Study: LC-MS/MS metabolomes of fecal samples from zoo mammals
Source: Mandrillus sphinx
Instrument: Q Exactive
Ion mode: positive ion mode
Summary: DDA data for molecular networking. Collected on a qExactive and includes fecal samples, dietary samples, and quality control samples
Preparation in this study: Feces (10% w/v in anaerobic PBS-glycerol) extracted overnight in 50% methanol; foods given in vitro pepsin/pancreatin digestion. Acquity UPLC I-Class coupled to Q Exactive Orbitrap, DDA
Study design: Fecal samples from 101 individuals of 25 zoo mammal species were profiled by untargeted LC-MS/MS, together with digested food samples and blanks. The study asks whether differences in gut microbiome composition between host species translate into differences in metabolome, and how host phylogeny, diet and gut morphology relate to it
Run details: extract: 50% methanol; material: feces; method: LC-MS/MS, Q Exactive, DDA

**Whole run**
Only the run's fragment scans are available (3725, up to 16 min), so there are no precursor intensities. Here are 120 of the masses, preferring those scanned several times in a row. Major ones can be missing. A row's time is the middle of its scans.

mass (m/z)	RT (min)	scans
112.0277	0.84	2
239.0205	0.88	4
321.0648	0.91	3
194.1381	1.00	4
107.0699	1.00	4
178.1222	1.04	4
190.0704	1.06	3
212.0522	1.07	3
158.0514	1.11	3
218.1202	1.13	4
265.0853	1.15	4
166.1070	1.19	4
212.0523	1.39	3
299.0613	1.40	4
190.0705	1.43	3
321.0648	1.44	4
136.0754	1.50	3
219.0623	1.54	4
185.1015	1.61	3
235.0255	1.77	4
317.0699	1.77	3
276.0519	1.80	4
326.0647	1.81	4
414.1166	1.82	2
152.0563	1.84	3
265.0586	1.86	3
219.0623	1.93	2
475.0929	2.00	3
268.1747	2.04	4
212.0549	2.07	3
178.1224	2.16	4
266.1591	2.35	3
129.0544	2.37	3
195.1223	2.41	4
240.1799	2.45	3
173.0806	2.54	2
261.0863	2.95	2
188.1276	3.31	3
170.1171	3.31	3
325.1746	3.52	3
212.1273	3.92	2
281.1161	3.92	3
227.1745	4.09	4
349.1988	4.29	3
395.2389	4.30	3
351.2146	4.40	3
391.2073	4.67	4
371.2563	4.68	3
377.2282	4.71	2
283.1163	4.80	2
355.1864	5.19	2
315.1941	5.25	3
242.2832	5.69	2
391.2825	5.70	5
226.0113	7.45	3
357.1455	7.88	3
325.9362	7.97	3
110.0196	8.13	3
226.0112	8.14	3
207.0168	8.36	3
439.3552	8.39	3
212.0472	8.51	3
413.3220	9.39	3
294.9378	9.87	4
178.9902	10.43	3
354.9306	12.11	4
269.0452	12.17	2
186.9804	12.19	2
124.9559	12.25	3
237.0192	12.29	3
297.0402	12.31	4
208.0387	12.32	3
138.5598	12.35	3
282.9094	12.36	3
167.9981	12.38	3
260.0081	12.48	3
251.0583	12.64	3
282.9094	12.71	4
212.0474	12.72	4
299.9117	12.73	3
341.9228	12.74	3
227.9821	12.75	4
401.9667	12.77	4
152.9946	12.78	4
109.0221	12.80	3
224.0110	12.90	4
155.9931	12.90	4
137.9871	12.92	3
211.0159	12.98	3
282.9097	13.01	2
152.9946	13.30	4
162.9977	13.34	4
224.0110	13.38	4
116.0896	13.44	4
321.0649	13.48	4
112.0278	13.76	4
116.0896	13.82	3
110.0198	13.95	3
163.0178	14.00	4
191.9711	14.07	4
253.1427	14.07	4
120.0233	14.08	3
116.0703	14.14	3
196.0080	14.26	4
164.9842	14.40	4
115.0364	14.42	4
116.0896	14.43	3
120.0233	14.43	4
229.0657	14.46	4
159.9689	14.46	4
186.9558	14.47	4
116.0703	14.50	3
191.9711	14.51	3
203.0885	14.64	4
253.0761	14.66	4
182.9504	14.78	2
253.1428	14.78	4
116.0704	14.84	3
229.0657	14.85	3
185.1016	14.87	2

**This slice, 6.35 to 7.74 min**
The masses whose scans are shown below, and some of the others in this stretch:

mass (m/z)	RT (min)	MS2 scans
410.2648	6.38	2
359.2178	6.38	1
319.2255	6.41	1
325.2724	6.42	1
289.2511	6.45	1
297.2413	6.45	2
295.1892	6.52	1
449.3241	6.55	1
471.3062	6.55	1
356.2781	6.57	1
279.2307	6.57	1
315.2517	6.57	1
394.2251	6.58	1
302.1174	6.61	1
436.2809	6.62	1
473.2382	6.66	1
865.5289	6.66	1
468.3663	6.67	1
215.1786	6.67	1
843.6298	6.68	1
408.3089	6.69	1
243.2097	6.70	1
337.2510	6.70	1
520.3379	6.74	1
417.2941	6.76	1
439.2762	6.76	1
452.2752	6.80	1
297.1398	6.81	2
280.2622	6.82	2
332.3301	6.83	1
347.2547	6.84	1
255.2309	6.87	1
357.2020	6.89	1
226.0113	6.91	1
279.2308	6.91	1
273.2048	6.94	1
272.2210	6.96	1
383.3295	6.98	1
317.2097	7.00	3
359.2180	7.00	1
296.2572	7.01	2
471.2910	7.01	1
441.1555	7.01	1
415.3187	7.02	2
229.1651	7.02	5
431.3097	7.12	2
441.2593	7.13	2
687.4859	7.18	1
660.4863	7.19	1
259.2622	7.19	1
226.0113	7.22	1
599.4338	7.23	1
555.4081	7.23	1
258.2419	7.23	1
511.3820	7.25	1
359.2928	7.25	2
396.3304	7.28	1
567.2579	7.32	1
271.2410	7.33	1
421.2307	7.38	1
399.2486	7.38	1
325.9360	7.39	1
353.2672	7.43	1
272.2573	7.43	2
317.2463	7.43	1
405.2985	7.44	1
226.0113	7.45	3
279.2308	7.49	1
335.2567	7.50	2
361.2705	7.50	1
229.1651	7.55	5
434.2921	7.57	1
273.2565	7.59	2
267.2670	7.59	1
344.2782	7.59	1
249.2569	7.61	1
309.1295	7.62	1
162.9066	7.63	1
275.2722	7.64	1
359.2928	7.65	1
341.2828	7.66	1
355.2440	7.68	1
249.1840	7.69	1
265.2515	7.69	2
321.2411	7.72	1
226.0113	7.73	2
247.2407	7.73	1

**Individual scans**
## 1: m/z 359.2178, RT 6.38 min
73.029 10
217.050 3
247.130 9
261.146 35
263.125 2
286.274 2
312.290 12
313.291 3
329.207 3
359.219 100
Best ion formula, uncertain: C20H32NaO4+. (p = 0.75).
Fragment ions:
73.029: C3H5O2+
247.130: C13H20NaO3+ (C7H12O lost)
261.146: C14H22NaO3+ (C6H10O lost)
263.125: C13H20NaO4+ (C7H12 lost)
359.219: precursor

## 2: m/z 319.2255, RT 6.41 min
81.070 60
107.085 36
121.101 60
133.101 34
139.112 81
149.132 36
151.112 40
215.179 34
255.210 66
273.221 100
Ion formula C20H31O3+; adduct and structure open. (p = 1.00). Class: Prenol lipids.
Fragment ions:
81.070: C6H9+
107.085: C8H11+
121.101: C9H13+ (C11H18O3 lost)
133.101: C10H13+ (C10H18O3 lost)
139.112: C9H15O+ (C11H16O2 lost)
149.132: C11H17+ (C9H14O3 lost)
151.112: C10H15O+ (C10H16O2 lost)
215.179: C16H23+ (C4H8O3 lost)
255.210: C19H27+ (CH2O2 + H2O lost)
273.221: C19H29O+ (CH2O2 lost)

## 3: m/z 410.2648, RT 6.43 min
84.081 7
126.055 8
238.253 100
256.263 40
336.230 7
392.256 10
Lipid LPE O-14:1 (C19H40NO6P, [M+H]+); chains and positions are not fixed. (p = 0.92).
Fragment ions:
84.081: C5H10N+
126.055: C6H8NO2+
238.253: C16H32N+ (C3H9O6P lost)
256.263: C16H34NO+ (C3H7O5P lost)
336.230: C16H35NO4P+ (C3H6O2 lost)
392.256: C19H39NO5P+ (H2O lost)

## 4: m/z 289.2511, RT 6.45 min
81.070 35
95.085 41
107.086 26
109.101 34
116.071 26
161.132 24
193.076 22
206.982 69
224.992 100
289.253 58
Ion formula C20H33O+; adduct and structure open.

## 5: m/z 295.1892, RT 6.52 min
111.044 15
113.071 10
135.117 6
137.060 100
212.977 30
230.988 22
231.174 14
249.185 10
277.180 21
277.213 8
C17H27O4+; most likely C17H26O4 as [M+H]+. No structure assigned. (p = 0.83).
Fragment ions:
111.044: C6H7O2+ (C11H20O2 lost)
135.117: C10H15+ (C7H12O4 lost)
137.060: C8H9O2+ (C9H18O2 lost)
231.174: C16H23O+ (CH2O2 + H2O lost)
249.185: C16H25O2+ (CH2O2 lost)
277.180: C17H25O3+ (H2O lost)

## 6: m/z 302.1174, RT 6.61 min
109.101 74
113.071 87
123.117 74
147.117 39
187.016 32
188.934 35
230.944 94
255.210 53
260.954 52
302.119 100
Low-mass fragments fit 147.117 C11H15+, 123.117 C9H15+, 113.071 C5H9N2O+, 109.101 C8H13+.

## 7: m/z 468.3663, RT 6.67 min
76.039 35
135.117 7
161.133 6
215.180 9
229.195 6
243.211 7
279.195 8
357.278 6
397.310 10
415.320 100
Ion formula C27H50NO5+; adduct and structure open. (p = 1.00).
Fragment ions:
135.117: C10H15+
161.133: C12H17+
215.180: C16H23+
229.195: C17H25+
243.211: C18H27+
279.195: C17H27O3+ (C10H23NO2 lost)
357.278: C24H37O2+
397.310: C27H41O2+
415.320: C27H43O3+ (2 H2O + NH3 lost)

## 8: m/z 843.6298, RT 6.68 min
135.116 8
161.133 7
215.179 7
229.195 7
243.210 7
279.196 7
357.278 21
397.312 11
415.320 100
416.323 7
Low-mass fragments fit 161.133 C12H17+, 135.116 C10H15+.

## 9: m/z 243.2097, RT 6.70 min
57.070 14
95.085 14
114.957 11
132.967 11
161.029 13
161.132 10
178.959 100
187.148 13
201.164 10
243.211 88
Ion formula C18H27+; adduct and structure open. This scan alone may not settle the call.

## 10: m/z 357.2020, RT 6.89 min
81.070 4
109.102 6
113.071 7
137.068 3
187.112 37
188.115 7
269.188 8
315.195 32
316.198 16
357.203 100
Best ion formula, uncertain: C20H30NaO4+. This scan alone may not settle the call. (p = 0.71).
Fragment ions:
81.070: C6H9+
109.102: C8H13+
187.112: C13H15O+ (C7H15NaO3 lost)
269.188: C17H26NaO+ (C3H4O3 lost)
315.195: C20H27O3+
357.203: precursor

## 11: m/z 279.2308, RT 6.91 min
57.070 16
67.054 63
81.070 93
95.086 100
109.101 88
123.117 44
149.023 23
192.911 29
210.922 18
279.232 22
Ion formula C18H31O2+; adduct and structure open. (p = 1.00).
Fragment ions:
57.070: C4H9+
67.054: C5H7+
81.070: C6H9+ (C12H22O2 lost)
95.086: C7H11+ (C11H20O2 lost)
109.101: C8H13+ (C10H18O2 lost)
123.117: C9H15+ (C9H16O2 lost)
279.232: precursor

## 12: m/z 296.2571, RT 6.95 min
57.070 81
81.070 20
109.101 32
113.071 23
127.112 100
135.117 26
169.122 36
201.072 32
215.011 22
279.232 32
Ion formula C18H34NO2+; adduct and structure open. (p = 0.99).
Fragment ions:
57.070: C4H9+
81.070: C6H9+
109.101: C8H13+ (C10H21NO2 lost)
127.112: C8H15O+ (C10H19NO lost)
135.117: C10H15+ (C8H19NO2 lost)
169.122: C10H17O2+ (C8H17N lost)
279.232: C18H31O2+ (NH3 lost)

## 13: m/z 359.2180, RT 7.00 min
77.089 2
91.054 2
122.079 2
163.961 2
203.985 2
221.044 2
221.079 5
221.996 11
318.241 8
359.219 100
Best ion formula, uncertain: C20H32NaO4+.

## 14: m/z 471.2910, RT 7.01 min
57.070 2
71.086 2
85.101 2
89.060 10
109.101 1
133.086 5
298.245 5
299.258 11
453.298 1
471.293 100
Low-mass fragments fit 133.086 C6H13O3+, 109.101 C8H13+, 89.060 C4H9O2+, 85.101 C6H13+, 71.086 C5H11+, 57.070 C4H9+. Commonly read as 133.086 (polyethylene glycol unit), 89.060 (polyethylene glycol unit), though other structures fit. Ranked ion formulas (unconfirmed): C23H44NaO8+ 0.45.

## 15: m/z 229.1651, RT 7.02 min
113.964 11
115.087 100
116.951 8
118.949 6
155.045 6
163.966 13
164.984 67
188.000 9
Ion formula C10H21N4O2+; adduct and structure open. (p = 0.99).
Fragment ions:
115.087: C5H11N2O+ (C5H10N2O lost)

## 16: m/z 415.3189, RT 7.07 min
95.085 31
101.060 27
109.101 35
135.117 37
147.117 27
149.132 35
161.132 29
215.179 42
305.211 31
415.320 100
Ion formula C27H43O3+; adduct and structure open. (p = 1.00).
Fragment ions:
95.085: C7H11+
101.060: C5H9O2+
109.101: C8H13+
135.117: C10H15+
147.117: C11H15+
149.132: C11H17+
161.132: C12H17+
215.179: C16H23+
305.211: C19H29O3+ (C8H14 lost)
415.320: precursor

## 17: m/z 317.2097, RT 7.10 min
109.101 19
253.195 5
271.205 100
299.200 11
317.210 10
Ion formula C20H29O3+; adduct and structure open. (p = 1.00).
Fragment ions:
109.101: C8H13+
253.195: C19H25+ (CH2O2 + H2O lost)
271.205: C19H27O+ (CH2O2 lost)
299.200: C20H27O2+ (H2O lost)
317.210: precursor

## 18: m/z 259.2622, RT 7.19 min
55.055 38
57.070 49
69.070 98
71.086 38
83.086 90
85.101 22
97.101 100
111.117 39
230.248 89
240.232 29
C16H35O2+; most likely C16H34O2 as [M+H]+. No structure assigned. (p = 0.99).
Fragment ions:
55.055: C4H7+
57.070: C4H9+
69.070: C5H9+
71.086: C5H11+ (C11H24O2 lost)
83.086: C6H11+
85.101: C6H13+ (C10H22O2 lost)
97.101: C7H13+
111.117: C8H15+
Ranked candidates for C16H34O2 [M+H]+:
hexadecane-1,8-diol, CCCCCCCCC(O)CCCCCCCO 5%
hexadecane-1,9-diol, CCCCCCCC(O)CCCCCCCCO (in silico) 4%
hexadecane-1,15-diol, CC(O)CCCCCCCCCCCCCCO 4%
none of these 87%

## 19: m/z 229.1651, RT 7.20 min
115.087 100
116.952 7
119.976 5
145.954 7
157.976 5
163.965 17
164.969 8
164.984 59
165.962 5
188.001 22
Ion formula C10H21N4O2+; adduct and structure open. (p = 0.99).
Fragment ions:
115.087: C5H11N2O+ (C5H10N2O lost)

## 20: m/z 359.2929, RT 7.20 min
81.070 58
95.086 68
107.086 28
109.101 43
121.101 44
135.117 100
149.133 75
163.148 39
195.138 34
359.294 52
Neutral formula C24H40O3 ([M+H-H2O]+); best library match Lithocholic acid, SMILES CC(CCC(=O)O)C1CCC2C3CCC4CC(O)CCC4(C)C3CCC12C.
Fragment ions:
81.070: C6H9+
95.086: C7H11+
107.086: C8H11+
109.101: C8H13+
121.101: C9H13+
135.117: C10H15+
149.133: C11H17+
163.148: C12H19+ (C12H20O2 lost)
195.138: C12H19O2+ (C12H20 lost)
359.294: precursor

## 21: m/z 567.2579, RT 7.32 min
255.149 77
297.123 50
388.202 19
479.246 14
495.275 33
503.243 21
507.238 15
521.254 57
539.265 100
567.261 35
C33H35N4O5+; most likely C33H34N4O5 as [M+H]+. No structure assigned. (p = 0.95).
Fragment ions:
255.149: C16H19N2O+
297.123: C17H17N2O3+
388.202: C24H26N3O2+ (C9H9NO3 lost)
495.275: C31H35N4O2+ (C2O3 lost)
503.243: C32H31N4O2+ (CH2O2 + H2O lost)
507.238: C31H31N4O3+ (C2H4O2 lost)
521.254: C32H33N4O3+ (CH2O2 lost)
539.265: C32H35N4O4+ (CO lost)
567.261: precursor

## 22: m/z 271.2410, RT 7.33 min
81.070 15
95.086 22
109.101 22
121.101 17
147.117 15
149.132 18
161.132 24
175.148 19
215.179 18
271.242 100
Ion formula C20H31+; adduct and structure open. (p = 1.00).
Fragment ions:
81.070: C6H9+ (C14H22 lost)
95.086: C7H11+ (C13H20 lost)
109.101: C8H13+ (C12H18 lost)
121.101: C9H13+ (C11H18 lost)
147.117: C11H15+ (C9H16 lost)
149.132: C11H17+ (C9H14 lost)
161.132: C12H17+ (C8H14 lost)
175.148: C13H19+ (C7H12 lost)
215.179: C16H23+ (C4H8 lost)
271.242: precursor

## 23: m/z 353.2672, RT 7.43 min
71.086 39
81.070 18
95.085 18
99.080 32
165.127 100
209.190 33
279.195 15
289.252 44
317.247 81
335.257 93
C21H37O4+; most likely C21H36O4 as [M+H]+. No structure assigned. (p = 0.91).
Fragment ions:
71.086: C5H11+
81.070: C6H9+
95.085: C7H11+
99.080: C6H11O+
165.127: C11H17O+ (C10H20O3 lost)
209.190: C14H25O+ (C7H12O3 lost)
279.195: C17H27O3+ (C4H10O lost)
289.252: C20H33O+ (CH2O2 + H2O lost)
317.247: C21H33O2+ (2 H2O lost)
335.257: C21H35O3+ (H2O lost)

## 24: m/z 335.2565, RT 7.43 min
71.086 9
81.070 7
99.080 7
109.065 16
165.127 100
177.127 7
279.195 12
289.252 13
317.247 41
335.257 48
Elutes with scan 23, and together they fit one molecule, C21H36O4, as [M+H]+ there and [M+H-H2O]+ here. So this ion is probably C21H35O3+.
Fragment ions:
71.086: C5H11+
81.070: C6H9+
99.080: C6H11O+
109.065: C7H9O+
165.127: C11H17O+ (C10H18O2 lost)
177.127: C12H17O+ (C9H18O2 lost)
279.195: C17H27O3+ (C4H8 lost)
289.252: C20H33O+ (CH2O2 lost)
317.247: C21H33O2+ (H2O lost)
335.257: precursor

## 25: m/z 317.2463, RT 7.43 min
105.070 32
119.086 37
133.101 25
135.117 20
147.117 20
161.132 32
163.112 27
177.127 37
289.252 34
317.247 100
Appears at about the same time as scan 23, and together they fit one molecule, C21H36O4, as [M+H]+ there and [M+H-2H2O]+ here. That would make the ion C21H33O2+.
Fragment ions:
105.070: C8H9+
119.086: C9H11+ (C12H22O2 lost)
133.101: C10H13+ (C11H20O2 lost)
135.117: C10H15+ (C11H18O2 lost)
147.117: C11H15+ (C10H18O2 lost)
161.132: C12H17+ (C9H16O2 lost)
163.112: C11H15O+ (C10H18O lost)
177.127: C12H17O+ (C9H16O lost)
289.252: C20H33O+ (CO lost)
317.247: precursor

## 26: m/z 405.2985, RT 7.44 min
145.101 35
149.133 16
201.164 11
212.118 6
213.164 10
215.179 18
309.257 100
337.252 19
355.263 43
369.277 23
[M+H]+ of C25H40O4. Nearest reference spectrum methyl (3alpha)-3-hydroxy-12-oxocholan-24-oate, COC(=O)CCC(C)C1CCC2C3CCC4CC(O)CCC4(C)C3CC(=O)C12C; the fit is partial, so an isomer is as likely.
Fragment ions:
145.101: C11H13+
149.133: C11H17+
201.164: C15H21+
213.164: C16H21+ (C9H20O4 lost)
215.179: C16H23+ (C9H18O4 lost)
309.257: C23H33+
337.252: C24H33O+
355.263: C24H35O2+
369.277: C25H37O2+ (2 H2O lost)

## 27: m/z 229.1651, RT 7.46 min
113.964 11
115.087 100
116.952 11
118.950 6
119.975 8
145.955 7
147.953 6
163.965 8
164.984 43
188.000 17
Ion formula C10H21N4O2+; adduct and structure open. (p = 0.99).
Fragment ions:
115.087: C5H11N2O+ (C5H10N2O lost)

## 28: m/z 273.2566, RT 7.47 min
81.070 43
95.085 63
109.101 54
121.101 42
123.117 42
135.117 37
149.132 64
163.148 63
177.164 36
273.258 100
Ion formula C20H33+; adduct and structure open. (p = 1.00).
Fragment ions:
81.070: C6H9+ (C14H24 lost)
95.085: C7H11+ (C13H22 lost)
109.101: C8H13+ (C12H20 lost)
121.101: C9H13+ (C11H20 lost)
123.117: C9H15+ (C11H18 lost)
135.117: C10H15+ (C10H18 lost)
149.132: C11H17+ (C9H16 lost)
163.148: C12H19+ (C8H14 lost)
177.164: C13H21+ (C7H12 lost)
273.258: precursor

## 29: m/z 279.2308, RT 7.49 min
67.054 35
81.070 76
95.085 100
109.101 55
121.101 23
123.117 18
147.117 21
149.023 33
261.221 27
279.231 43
Ion formula C18H31O2+; adduct and structure open. (p = 1.00).
Fragment ions:
67.054: C5H7+
81.070: C6H9+ (C12H22O2 lost)
95.085: C7H11+ (C11H20O2 lost)
109.101: C8H13+ (C10H18O2 lost)
121.101: C9H13+ (C9H18O2 lost)
123.117: C9H15+ (C9H16O2 lost)
147.117: C11H15+ (C7H16O2 lost)
261.221: C18H29O+ (H2O lost)
279.231: precursor

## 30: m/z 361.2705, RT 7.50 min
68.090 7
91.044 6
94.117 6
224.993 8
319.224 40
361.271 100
Ion formula C21H38NaO3+; adduct and structure open. This ion alone may not settle the call. (p = 0.95).
Fragment ions:
319.224: C18H32NaO3+ (C3H6 lost)
361.271: precursor

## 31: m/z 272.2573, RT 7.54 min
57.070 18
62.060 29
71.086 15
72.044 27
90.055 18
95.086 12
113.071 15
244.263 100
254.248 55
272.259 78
C16H34NO2+; most likely C16H33NO2 as [M+H]+. No structure assigned. (p = 0.84).
Fragment ions:
57.070: C4H9+
62.060: C2H8NO+
71.086: C5H11+
72.044: C3H6NO+
90.055: C3H8NO2+ (C13H26 lost)
95.086: C7H11+
244.263: C15H34NO+ (CO lost)
254.248: C16H32NO+ (H2O lost)
272.259: precursor

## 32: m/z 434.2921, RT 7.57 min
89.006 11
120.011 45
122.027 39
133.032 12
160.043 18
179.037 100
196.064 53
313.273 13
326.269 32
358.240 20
C22H44NO5S+; most likely C22H43NO5S as [M+H]+. No structure assigned. (p = 0.98).
Fragment ions:
89.006: C3H5OS+
120.011: C3H6NO2S+
122.027: C3H8NO2S+
133.032: C5H9O2S+
160.043: C6H10NO2S+
179.037: C6H11O4S+
196.064: C6H14NO4S+
313.273: C19H37O3+ (C3H7NO2S lost)
326.269: C19H36NO3+ (C3H8O2S lost)
358.240: C19H36NO3S+ (C3H8O2 lost)
Ranked candidates for C22H43NO5S [M+H]+:
CCCCCCCCCCCCCCCC(=O)NC(CSCC(O)CO)C(=O)O 50%
CCCCCCCCCCCCCCCC(=O)NC(CSC(CO)CO)C(=O)O 9%
none of these 41%

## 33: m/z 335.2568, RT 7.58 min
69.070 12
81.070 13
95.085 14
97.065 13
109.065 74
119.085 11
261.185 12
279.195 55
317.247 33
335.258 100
Appears at about the same time as scan 23, and the two masses fit one molecule, C21H36O4, as [M+H]+ there and [M+H-H2O]+ here. The ion is then C21H35O3+.
Fragment ions:
69.070: C5H9+
81.070: C6H9+
95.085: C7H11+
97.065: C6H9O+
109.065: C7H9O+
119.085: C9H11+
261.185: C17H25O2+ (C4H10O lost)
279.195: C17H27O3+ (C4H8 lost)
317.247: C21H33O2+ (H2O lost)
335.258: precursor

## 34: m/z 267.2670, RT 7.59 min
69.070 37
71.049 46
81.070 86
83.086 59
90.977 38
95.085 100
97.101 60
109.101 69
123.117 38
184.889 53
A weak lead: FOH 18:2, C18H34O, [M+H]+. (p = 0.52).
Fragment ions:
69.070: C5H9+ (C13H26O lost)
71.049: C4H7O+ (C14H28 lost)
81.070: C6H9+ (C12H26O lost)
83.086: C6H11+ (C12H24O lost)
95.085: C7H11+ (C11H24O lost)
97.101: C7H13+ (C11H22O lost)
109.101: C8H13+ (C10H22O lost)
123.117: C9H15+ (C9H20O lost)

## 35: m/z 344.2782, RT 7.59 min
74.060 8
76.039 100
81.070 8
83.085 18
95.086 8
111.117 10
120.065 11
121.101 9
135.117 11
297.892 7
Ion formula C19H38NO4+; adduct and structure open. (p = 1.00).
Fragment ions:
74.060: C3H8NO+
76.039: C2H6NO2+
81.070: C6H9+
83.085: C6H11+
95.086: C7H11+
111.117: C8H15+
120.065: C4H10NO3+
121.101: C9H13+
135.117: C10H15+

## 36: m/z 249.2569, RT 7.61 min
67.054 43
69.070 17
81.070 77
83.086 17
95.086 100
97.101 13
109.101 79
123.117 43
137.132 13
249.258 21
Comes out with scan 34, and together they fit one molecule, C18H34O, as [M+H]+ there and [M+H-H2O]+ here. So this ion is probably C18H33+.
Fragment ions:
67.054: C5H7+ (C13H26 lost)
69.070: C5H9+ (C13H24 lost)
81.070: C6H9+ (C12H24 lost)
83.086: C6H11+ (C12H22 lost)
95.086: C7H11+ (C11H22 lost)
97.101: C7H13+ (C11H20 lost)
109.101: C8H13+ (C10H20 lost)
123.117: C9H15+ (C9H18 lost)
137.132: C10H17+ (C8H16 lost)
249.258: precursor

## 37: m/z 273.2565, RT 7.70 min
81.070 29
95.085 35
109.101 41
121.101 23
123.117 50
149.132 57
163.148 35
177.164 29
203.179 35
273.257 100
Ion formula C20H33+; adduct and structure open. (p = 1.00).
Fragment ions:
81.070: C6H9+ (C14H24 lost)
95.085: C7H11+ (C13H22 lost)
109.101: C8H13+ (C12H20 lost)
121.101: C9H13+ (C11H20 lost)
123.117: C9H15+ (C11H18 lost)
149.132: C11H17+ (C9H16 lost)
163.148: C12H19+ (C8H14 lost)
177.164: C13H21+ (C7H12 lost)
203.179: C15H23+ (C5H10 lost)
273.257: precursor

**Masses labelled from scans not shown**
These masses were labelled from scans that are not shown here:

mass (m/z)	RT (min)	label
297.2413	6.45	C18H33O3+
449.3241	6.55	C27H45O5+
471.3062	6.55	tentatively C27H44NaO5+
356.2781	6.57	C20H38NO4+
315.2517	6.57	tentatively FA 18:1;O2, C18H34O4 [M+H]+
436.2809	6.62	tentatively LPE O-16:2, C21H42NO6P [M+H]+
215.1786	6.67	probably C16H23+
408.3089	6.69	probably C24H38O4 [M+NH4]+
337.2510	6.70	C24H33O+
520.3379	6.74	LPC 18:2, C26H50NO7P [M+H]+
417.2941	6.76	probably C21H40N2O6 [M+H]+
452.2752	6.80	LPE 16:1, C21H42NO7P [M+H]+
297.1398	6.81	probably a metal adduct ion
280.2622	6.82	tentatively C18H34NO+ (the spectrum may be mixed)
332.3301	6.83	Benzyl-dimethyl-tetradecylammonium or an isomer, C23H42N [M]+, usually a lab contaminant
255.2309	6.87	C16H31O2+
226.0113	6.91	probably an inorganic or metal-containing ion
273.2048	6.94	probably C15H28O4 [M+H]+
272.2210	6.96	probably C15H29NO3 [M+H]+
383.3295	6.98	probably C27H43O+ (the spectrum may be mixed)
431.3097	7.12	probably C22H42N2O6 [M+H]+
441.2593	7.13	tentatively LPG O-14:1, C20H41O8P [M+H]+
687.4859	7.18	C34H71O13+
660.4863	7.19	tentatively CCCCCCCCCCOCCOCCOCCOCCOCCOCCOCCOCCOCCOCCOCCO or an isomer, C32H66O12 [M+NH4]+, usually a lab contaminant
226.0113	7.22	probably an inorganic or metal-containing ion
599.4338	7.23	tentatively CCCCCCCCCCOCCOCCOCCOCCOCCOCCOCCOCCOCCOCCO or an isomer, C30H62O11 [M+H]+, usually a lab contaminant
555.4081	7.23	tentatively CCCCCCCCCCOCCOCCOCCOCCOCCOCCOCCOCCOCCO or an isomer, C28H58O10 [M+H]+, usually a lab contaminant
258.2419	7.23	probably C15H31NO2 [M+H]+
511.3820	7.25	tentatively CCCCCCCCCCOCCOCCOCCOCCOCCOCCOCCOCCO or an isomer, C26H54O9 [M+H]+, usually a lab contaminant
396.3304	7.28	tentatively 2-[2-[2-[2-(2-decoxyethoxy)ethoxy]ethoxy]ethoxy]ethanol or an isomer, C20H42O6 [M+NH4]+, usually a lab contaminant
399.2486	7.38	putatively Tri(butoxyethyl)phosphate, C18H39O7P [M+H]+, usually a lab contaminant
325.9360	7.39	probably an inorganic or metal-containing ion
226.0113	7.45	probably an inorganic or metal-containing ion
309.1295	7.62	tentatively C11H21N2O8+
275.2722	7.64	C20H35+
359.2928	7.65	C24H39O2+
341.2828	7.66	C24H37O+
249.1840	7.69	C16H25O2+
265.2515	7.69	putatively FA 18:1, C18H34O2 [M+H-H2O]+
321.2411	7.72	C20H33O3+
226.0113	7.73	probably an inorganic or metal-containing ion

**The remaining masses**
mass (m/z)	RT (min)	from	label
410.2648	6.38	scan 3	LPE O-14:1, C19H40NO6P [M+H]+
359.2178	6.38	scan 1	tentatively C20H32NaO4+
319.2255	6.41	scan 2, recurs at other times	C20H31O3+ (perhaps background, or a peak's tail)
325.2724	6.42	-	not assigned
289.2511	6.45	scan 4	probably C20H33O+
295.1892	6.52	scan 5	probably C17H26O4 [M+H]+
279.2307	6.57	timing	probably [M+H-2H2O]+ of the molecule that gives 315.2517 (tentatively FA 18:1;O2)
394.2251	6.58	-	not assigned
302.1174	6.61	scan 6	not assigned
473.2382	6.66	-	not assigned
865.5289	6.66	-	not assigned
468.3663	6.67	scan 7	C27H50NO5+
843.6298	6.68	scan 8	not assigned
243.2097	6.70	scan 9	probably C18H27+
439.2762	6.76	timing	probably [M+Na]+ of the molecule that gives 417.2941 (C21H40N2O6)
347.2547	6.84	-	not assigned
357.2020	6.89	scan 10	tentatively C20H30NaO4+
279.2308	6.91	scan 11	C18H31O2+
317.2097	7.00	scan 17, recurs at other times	C20H29O3+ (perhaps background, or a peak's tail)
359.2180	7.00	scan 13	tentatively C20H32NaO4+
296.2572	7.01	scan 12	C18H34NO2+
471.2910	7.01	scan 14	not assigned
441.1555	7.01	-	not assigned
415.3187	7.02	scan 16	C27H43O3+
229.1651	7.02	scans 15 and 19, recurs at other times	C10H21N4O2+ (perhaps background, or a peak's tail)
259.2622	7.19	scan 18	probably C16H34O2 [M+H]+
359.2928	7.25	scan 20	putatively Lithocholic acid, C24H40O3 [M+H-H2O]+
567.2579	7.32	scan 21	probably C33H34N4O5 [M+H]+
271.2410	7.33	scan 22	C20H31+
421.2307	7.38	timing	probably [M+Na]+ of the molecule that gives 399.2486 (putatively Tri(butoxyethyl)phosphate), usually a lab contaminant
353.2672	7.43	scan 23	probably C21H36O4 [M+H]+
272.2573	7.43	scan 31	probably C16H33NO2 [M+H]+
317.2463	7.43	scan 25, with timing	probably [M+H-2H2O]+ of the molecule that gives 353.2672 (C21H36O4)
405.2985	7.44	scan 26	tentatively methyl (3alpha)-3-hydroxy-12-oxocholan-24-oate or an isomer, C25H40O4 [M+H]+
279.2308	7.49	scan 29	C18H31O2+
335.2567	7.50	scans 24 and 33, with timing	probably [M+H-H2O]+ of the molecule that gives 353.2672 (C21H36O4)
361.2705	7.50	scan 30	probably C21H38NaO3+
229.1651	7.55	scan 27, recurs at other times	C10H21N4O2+ (perhaps background, or a peak's tail)
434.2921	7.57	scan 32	probably C22H43NO5S [M+H]+
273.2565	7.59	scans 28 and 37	C20H33+
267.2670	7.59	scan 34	tentatively FOH 18:2, C18H34O [M+H]+
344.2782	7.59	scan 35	C19H38NO4+
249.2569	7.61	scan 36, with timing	probably [M+H-H2O]+ of the molecule that gives 267.2670 (tentatively FOH 18:2)
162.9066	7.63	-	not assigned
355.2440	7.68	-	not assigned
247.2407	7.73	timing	probably [M+H-2H2O]+ of the molecule that gives 265.2515 (putatively FA 18:1)

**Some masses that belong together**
- At 6.57 min, 2 masses probably come from one molecule, tentatively FA 18:1;O2 (C18H34O4): 315.2517 [M+H]+ and 279.2307 [M+H-2H2O]+.
- At 6.76 min, 2 masses probably come from one molecule, C21H40N2O6: 417.2941 [M+H]+ and 439.2762 [M+Na]+.
- At 7.38 min, 2 masses probably come from one molecule, putatively Tri(butoxyethyl)phosphate (C18H39O7P), usually a lab contaminant: 399.2486 [M+H]+ and 421.2307 [M+Na]+.
- At 7.43 min, 3 masses probably come from one molecule, C21H36O4: 353.2672 [M+H]+, 335.2567 [M+H-H2O]+ and 317.2463 [M+H-2H2O]+.
- At 7.59 min, 2 masses probably come from one molecule, tentatively FOH 18:2 (C18H34O): 267.2670 [M+H]+ and 249.2569 [M+H-H2O]+.
- At 7.69 min, 2 masses probably come from one molecule, putatively FA 18:1 (C18H34O2): 265.2515 [M+H-H2O]+ and 247.2407 [M+H-2H2O]+.